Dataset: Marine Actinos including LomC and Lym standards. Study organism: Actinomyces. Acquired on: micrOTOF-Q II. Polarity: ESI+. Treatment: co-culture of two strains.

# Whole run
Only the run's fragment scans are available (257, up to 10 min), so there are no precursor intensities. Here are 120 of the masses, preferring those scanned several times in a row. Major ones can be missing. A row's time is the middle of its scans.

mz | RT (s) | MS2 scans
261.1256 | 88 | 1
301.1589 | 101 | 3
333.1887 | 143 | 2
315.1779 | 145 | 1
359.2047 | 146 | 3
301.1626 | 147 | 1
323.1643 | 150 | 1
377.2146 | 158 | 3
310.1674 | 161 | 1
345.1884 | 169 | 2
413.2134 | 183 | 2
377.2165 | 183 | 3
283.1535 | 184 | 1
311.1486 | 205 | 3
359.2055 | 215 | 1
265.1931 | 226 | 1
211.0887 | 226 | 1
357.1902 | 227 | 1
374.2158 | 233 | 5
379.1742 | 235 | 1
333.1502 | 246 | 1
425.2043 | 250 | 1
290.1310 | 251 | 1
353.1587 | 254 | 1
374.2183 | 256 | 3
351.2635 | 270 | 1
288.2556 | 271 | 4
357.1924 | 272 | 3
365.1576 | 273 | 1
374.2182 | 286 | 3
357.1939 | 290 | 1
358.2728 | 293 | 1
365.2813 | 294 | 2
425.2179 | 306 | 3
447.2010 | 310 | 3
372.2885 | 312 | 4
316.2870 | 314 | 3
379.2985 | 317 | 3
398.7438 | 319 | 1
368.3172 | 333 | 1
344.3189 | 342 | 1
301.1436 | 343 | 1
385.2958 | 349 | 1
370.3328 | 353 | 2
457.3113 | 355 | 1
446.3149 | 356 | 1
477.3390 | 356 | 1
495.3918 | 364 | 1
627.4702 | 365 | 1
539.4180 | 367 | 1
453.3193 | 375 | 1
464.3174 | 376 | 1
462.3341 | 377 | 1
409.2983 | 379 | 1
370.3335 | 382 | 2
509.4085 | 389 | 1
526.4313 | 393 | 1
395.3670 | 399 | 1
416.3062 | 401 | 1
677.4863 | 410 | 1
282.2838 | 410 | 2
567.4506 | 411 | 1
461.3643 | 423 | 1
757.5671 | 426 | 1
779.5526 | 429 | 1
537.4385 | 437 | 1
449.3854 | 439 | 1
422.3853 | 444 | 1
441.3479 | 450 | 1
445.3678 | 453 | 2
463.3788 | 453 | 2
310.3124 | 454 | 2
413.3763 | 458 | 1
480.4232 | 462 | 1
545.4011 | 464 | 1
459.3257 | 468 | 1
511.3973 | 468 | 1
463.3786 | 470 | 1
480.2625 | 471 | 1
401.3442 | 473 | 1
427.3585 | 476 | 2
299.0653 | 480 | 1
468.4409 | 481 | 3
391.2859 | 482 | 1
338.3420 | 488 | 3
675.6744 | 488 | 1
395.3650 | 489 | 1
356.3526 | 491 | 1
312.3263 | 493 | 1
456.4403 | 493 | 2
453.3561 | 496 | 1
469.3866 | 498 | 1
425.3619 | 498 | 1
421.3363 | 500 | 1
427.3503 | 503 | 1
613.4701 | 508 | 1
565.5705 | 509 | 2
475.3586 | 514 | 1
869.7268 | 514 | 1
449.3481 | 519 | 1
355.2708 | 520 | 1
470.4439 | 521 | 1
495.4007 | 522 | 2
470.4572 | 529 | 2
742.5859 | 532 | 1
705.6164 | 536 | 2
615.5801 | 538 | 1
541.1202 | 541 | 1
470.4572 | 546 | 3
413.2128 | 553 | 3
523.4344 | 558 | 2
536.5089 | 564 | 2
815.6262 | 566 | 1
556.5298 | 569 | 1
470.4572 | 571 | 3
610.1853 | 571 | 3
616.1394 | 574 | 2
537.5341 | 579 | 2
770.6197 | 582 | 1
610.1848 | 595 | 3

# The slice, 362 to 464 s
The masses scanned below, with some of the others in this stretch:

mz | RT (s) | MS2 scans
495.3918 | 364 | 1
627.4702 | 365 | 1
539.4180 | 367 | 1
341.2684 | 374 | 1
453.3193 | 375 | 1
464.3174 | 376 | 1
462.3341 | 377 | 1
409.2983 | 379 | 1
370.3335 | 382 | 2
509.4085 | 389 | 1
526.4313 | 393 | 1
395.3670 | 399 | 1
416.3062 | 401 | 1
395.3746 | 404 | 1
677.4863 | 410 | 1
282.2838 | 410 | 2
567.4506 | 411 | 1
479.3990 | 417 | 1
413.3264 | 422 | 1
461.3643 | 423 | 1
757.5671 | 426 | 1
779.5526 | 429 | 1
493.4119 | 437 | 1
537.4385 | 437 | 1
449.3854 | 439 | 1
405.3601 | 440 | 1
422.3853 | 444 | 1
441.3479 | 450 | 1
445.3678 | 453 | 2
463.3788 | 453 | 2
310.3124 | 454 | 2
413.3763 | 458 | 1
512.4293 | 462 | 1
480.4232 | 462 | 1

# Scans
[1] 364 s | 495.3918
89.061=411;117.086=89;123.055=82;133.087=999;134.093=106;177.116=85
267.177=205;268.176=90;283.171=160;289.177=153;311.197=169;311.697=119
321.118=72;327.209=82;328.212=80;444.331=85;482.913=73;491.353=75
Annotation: Best ion formula, uncertain: C26H55O8+. (p = 0.58).
Fragment ions:
89.061 C4H9O2+
133.087 C6H13O3+
Possible structures for C26H54O8 [M+H]+ (probability):
Dodecylheptaglycol, CCCCCCCCCCCCOCCOCCOCCOCCOCCOCCOCCO 0.38
none of these 0.62

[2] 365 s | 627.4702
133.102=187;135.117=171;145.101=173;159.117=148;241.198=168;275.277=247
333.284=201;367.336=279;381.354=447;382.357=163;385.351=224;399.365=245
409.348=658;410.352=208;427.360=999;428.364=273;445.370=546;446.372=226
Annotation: Candidate ion formulas, none certain: C39H63O6+ 0.09.

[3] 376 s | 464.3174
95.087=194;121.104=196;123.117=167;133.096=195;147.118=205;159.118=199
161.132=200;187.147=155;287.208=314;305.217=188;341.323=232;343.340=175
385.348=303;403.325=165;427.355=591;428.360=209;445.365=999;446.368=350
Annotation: By mass alone: 133.096 C5H13N2O2+, 95.087 C7H11+.

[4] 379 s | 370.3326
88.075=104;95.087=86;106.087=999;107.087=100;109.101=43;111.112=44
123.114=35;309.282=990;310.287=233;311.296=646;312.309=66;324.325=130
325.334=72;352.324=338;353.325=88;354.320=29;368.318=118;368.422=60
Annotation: Probably FA 18:1 amide of diethanolamine, C22H43NO3, as [M+H]+. (p = 0.77).
Fragment ions:
88.075 C4H10NO+
95.087 C7H11+
106.087 C4H12NO2+
107.087 C8H11+
109.101 C8H13+
309.282 C20H37O2+ (C2H7NO lost)
311.296 C20H39O2+ (C2H5NO lost)
324.325 C21H42NO+ (CH2O2 lost)
352.324 C22H42NO2+ (H2O lost)

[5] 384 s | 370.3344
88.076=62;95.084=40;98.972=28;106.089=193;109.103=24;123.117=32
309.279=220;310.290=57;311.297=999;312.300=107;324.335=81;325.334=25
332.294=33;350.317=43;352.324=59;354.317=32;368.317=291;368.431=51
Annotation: The ion is C22H44NO3+. (p = 0.92).
Fragment ions:
88.076 C4H10NO+
95.084 C7H11+
309.279 C20H37O2+ (C2H7NO lost)
311.297 C20H39O2+ (C2H5NO lost)
352.324 C22H42NO2+ (H2O lost)

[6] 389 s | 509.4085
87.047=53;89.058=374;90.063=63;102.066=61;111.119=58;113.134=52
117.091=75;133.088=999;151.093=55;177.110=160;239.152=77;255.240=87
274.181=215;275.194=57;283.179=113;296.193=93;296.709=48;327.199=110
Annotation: By mass alone: 113.134 C8H17+, 89.058 C4H9O2+. Possible markers: 89.058 (polyethylene glycol unit).

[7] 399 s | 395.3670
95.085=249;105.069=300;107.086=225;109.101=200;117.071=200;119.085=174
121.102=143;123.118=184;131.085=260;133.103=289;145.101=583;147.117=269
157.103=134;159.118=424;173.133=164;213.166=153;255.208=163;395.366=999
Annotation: Best ion formula, uncertain: C29H47+. (p = 0.88). Class: Steroids and steroid derivatives.
Fragment ions:
95.085 C7H11+
105.069 C8H9+
107.086 C8H11+
109.101 C8H13+
117.071 C9H9+
119.085 C9H11+
121.102 C9H13+
123.118 C9H15+
131.085 C10H11+
145.101 C11H13+
147.117 C11H15+
159.118 C12H15+
173.133 C13H17+
213.166 C16H21+
255.208 C19H27+
395.366 precursor
Possible structures (probability):
Ikshusterol, CCC(CCC(C)C1CCC2C3C(O)C=C4CC(O)CCC4(C)C3CCC12C)C(C)C as [M+H-2H2O]+ 0.19
Stigmast-4-ene-3,6-diol, CCC(CCC(C)C1CCC2C3CC(O)C4=CC(O)CCC4(C)C3CCC12C)C(C)C as [M+H-2H2O]+ 0.04
CCC(CCC(C)C1CCC2C3C=CC4=CC=CCC4(C)C3CCC12C)C(C)C as [M+H]+ 0.04
none of these 0.73

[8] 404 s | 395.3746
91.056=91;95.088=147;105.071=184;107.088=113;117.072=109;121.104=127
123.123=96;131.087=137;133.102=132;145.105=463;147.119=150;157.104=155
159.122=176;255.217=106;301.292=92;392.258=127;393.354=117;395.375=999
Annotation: By mass alone: 107.088 C8H11+.

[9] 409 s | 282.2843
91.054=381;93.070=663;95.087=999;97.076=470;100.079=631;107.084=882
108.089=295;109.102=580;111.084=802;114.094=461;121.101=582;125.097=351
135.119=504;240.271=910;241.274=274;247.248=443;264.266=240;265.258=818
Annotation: The ion is C18H36NO+. (p = 0.99).
Fragment ions:
91.054 C7H7+
93.070 C7H9+
95.087 C7H11+
107.084 C8H11+
109.102 C8H13+
121.101 C9H13+
125.097 C8H13O+
135.119 C10H15+
240.271 C16H34N+ (C2H2O lost)
264.266 C18H34N+ (H2O lost)

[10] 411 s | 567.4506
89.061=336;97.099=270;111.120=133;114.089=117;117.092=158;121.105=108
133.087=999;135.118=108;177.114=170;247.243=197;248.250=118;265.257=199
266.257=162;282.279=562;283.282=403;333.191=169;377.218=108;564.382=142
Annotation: Best ion formula, uncertain: C30H63O9+. Much of the strong signal is not assigned to this ion.

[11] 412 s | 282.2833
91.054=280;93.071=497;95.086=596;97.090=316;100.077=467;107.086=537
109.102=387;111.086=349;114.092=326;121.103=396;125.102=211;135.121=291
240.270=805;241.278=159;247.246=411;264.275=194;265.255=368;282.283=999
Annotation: The ion is C18H36NO+. (p = 0.99).
Fragment ions:
91.054 C7H7+
93.071 C7H9+
95.086 C7H11+
100.077 C5H10NO+
107.086 C8H11+
109.102 C8H13+
114.092 C6H12NO+
121.103 C9H13+
240.270 C16H34N+ (C2H2O lost)
265.255 C18H33O+ (NH3 lost)

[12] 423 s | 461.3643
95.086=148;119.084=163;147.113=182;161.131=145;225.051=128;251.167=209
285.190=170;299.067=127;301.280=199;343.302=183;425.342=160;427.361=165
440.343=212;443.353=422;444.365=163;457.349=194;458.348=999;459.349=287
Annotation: Best ion formula, uncertain: C29H49O4+. Much of the strong signal is not assigned to this ion.

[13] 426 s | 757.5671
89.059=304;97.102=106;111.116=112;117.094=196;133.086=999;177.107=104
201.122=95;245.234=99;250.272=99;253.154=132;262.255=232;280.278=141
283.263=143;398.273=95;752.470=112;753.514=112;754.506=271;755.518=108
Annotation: By mass alone: 111.116 C8H15+, 97.102 C7H13+, 89.059 C4H9O2+. Possible markers: 89.059 (polyethylene glycol unit).

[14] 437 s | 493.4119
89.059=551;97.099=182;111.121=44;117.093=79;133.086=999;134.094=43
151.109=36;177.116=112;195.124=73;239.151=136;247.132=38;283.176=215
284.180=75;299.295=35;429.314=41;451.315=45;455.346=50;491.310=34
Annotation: Tentatively CCCCCCCCCCCCCCCOCCOCCOCCOCCOCCOCCO or a related isomer (C27H56O7, [M+H]+). (p = 0.50). Class: Organooxygen compounds.
Fragment ions:
97.099 C7H13+
195.124 C8H19O5+
239.151 C10H23O6+
283.176 C12H27O7+

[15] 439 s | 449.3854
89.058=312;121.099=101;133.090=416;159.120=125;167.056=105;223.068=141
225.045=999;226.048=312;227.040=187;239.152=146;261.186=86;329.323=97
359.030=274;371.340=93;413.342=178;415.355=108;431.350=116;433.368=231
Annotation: Reads as siloxane background ion. This scan alone may not settle the call. (p = 0.93)

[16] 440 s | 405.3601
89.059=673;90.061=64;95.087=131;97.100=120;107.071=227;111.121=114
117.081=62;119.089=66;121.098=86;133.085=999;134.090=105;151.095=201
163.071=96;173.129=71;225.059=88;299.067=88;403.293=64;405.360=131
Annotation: Candidate ion formulas, none certain: C23H49O5+ 0.38. By mass alone: 97.100 C7H13+, 95.087 C7H11+, 89.059 C4H9O2+. Possible markers: 89.059 (polyethylene glycol unit).

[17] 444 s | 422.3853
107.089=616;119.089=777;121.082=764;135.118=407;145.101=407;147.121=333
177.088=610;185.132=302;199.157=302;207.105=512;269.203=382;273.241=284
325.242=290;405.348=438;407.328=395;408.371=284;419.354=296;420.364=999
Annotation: By mass alone: 135.118 C10H15+.

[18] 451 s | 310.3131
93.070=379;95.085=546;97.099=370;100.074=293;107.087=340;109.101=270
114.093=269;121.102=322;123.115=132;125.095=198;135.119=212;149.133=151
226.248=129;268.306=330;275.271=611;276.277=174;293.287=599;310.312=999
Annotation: Probably FA 20:1 amide, C20H39NO, as [M+H]+. (p = 0.75).
Fragment ions:
93.070 C7H9+
95.085 C7H11+
97.099 C7H13+
107.087 C8H11+
109.101 C8H13+
114.093 C6H12NO+
121.102 C9H13+
125.095 C8H13O+
149.133 C11H17+
275.271 C20H35+ (H2O + NH3 lost)
293.287 C20H37O+ (NH3 lost)
310.312 precursor

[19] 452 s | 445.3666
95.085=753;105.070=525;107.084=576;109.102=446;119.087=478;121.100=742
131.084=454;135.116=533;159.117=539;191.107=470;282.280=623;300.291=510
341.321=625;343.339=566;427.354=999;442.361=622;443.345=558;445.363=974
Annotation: Best ion formula, uncertain: C29H49O3+. (p = 0.57).
Fragment ions:
95.085 C7H11+
105.070 C8H9+
107.084 C8H11+
109.102 C8H13+
119.087 C9H11+
121.100 C9H13+
131.084 C10H11+
135.116 C10H15+
159.117 C12H15+
191.107 C12H15O2+
341.321 C25H41+
343.339 C25H43+
427.354 C29H47O2+ (H2O lost)
445.363 precursor

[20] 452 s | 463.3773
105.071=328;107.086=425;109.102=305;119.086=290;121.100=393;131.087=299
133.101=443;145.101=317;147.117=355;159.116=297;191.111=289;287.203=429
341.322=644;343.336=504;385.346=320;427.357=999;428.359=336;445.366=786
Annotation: Ion C29H51O4+, likely [M+H]+ of C29H50O4; structure open. (p = 0.88).
Fragment ions:
105.071 C8H9+
107.086 C8H11+
109.102 C8H13+
119.086 C9H11+
121.100 C9H13+
131.087 C10H11+
133.101 C10H13+
145.101 C11H13+
147.117 C11H15+
159.116 C12H15+
341.322 C25H41+
343.336 C25H43+
385.346 C27H45O+ (C2H6O3 lost)
427.357 C29H47O2+ (2 H2O lost)
445.366 C29H49O3+ (H2O lost)
Possible structures for C29H50O4 [M+H]+ (probability):
CCC(CCC(C)C1CCC2C3COC(=O)C4CC(O)C(O)CC4(C)C3CCC12C)C(C)C 0.10
none of these 0.90

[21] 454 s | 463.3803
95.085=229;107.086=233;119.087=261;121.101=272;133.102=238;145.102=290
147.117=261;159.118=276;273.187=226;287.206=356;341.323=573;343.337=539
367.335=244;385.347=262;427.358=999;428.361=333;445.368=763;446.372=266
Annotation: The ion is C29H51O4+. (p = 1.00).
Fragment ions:
95.085 C7H11+
107.086 C8H11+
119.087 C9H11+
121.101 C9H13+
133.102 C10H13+
145.102 C11H13+
147.117 C11H15+
159.118 C12H15+
341.323 C25H41+
343.337 C25H43+
367.335 C27H43+
385.347 C27H45O+ (C2H6O3 lost)
427.358 C29H47O2+ (2 H2O lost)
445.368 C29H49O3+ (H2O lost)

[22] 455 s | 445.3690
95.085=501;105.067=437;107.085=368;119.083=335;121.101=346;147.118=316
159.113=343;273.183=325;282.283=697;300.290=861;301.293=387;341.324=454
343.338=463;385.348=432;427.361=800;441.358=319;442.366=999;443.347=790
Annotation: Elutes with scan 20, and together they fit one molecule, C29H50O4, as [M+H]+ there and [M+H-H2O]+ here. From this scan alone: Neutral losses: C2H4O2 to 385.348.

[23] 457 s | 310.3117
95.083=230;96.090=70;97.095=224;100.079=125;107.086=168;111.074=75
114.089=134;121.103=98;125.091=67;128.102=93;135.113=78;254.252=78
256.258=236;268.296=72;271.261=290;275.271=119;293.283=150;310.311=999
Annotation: Best ion formula, uncertain: C20H40NO+.

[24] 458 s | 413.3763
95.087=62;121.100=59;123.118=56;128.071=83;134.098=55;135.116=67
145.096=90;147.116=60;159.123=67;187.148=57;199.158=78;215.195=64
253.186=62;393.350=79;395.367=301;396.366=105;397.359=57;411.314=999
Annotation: By mass alone: 145.096 C6H13N2O2+, 123.118 C9H15+, 95.087 C7H11+.

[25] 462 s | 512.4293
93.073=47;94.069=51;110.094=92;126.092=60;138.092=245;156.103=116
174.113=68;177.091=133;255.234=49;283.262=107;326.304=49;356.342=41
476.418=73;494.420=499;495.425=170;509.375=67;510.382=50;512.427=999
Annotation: Candidate ion formulas, none certain: C30H58NO5+ 0.80. If right, neutral C30H57NO5, [M+H]+. If C30H58NO5+: peaks explained: 494.420 C30H56NO4+, 326.304 C20H40NO2+, 283.262 C18H35O2+, 255.234 C16H31O2+, 177.091 C11H13O2+, 174.113 C8H16NO3+, 156.103 C8H14NO2+, 138.092 C8H12NO+, 126.092 C7H12NO+. Neutral losses: H2O to 494.420.

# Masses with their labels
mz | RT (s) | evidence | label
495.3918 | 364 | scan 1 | tentatively C26H55O8+
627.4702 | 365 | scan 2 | unknown
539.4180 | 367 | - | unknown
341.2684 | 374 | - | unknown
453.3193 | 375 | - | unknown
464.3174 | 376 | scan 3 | unknown
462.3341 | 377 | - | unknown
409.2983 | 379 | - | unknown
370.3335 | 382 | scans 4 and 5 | likely FA 18:1 amide of diethanolamine, C22H43NO3 [M+H]+, usually a lab contaminant
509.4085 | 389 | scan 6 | unknown
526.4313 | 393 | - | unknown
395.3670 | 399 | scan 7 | tentatively C29H47+
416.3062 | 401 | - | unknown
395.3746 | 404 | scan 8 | unknown
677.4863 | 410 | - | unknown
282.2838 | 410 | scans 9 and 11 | C18H36NO+
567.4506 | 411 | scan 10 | tentatively C30H63O9+ (the spectrum may be mixed)
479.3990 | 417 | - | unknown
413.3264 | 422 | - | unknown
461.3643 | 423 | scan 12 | tentatively C29H49O4+ (the spectrum may be mixed)
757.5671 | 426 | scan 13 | unknown
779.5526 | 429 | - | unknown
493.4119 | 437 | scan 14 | tentatively CCCCCCCCCCCCCCCOCCOCCOCCOCCOCCOCCO or an isomer, C27H56O7 [M+H]+, usually a lab contaminant
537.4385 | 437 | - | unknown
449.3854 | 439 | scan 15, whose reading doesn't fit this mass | unknown
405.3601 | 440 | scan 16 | unknown
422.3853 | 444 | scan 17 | unknown
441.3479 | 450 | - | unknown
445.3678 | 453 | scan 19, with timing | probably [M+H-H2O]+ of the molecule that gives 463.3788 (C29H50O4)
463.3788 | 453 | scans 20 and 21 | probably C29H50O4 [M+H]+
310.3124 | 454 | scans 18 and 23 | likely FA 20:1 amide, C20H39NO [M+H]+
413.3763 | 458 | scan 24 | unknown
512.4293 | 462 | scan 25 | unknown
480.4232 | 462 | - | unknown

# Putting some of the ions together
- At 453 s, 2 masses probably come from one molecule, C29H50O4: 463.3788 [M+H]+ and 445.3678 [M+H-H2O]+.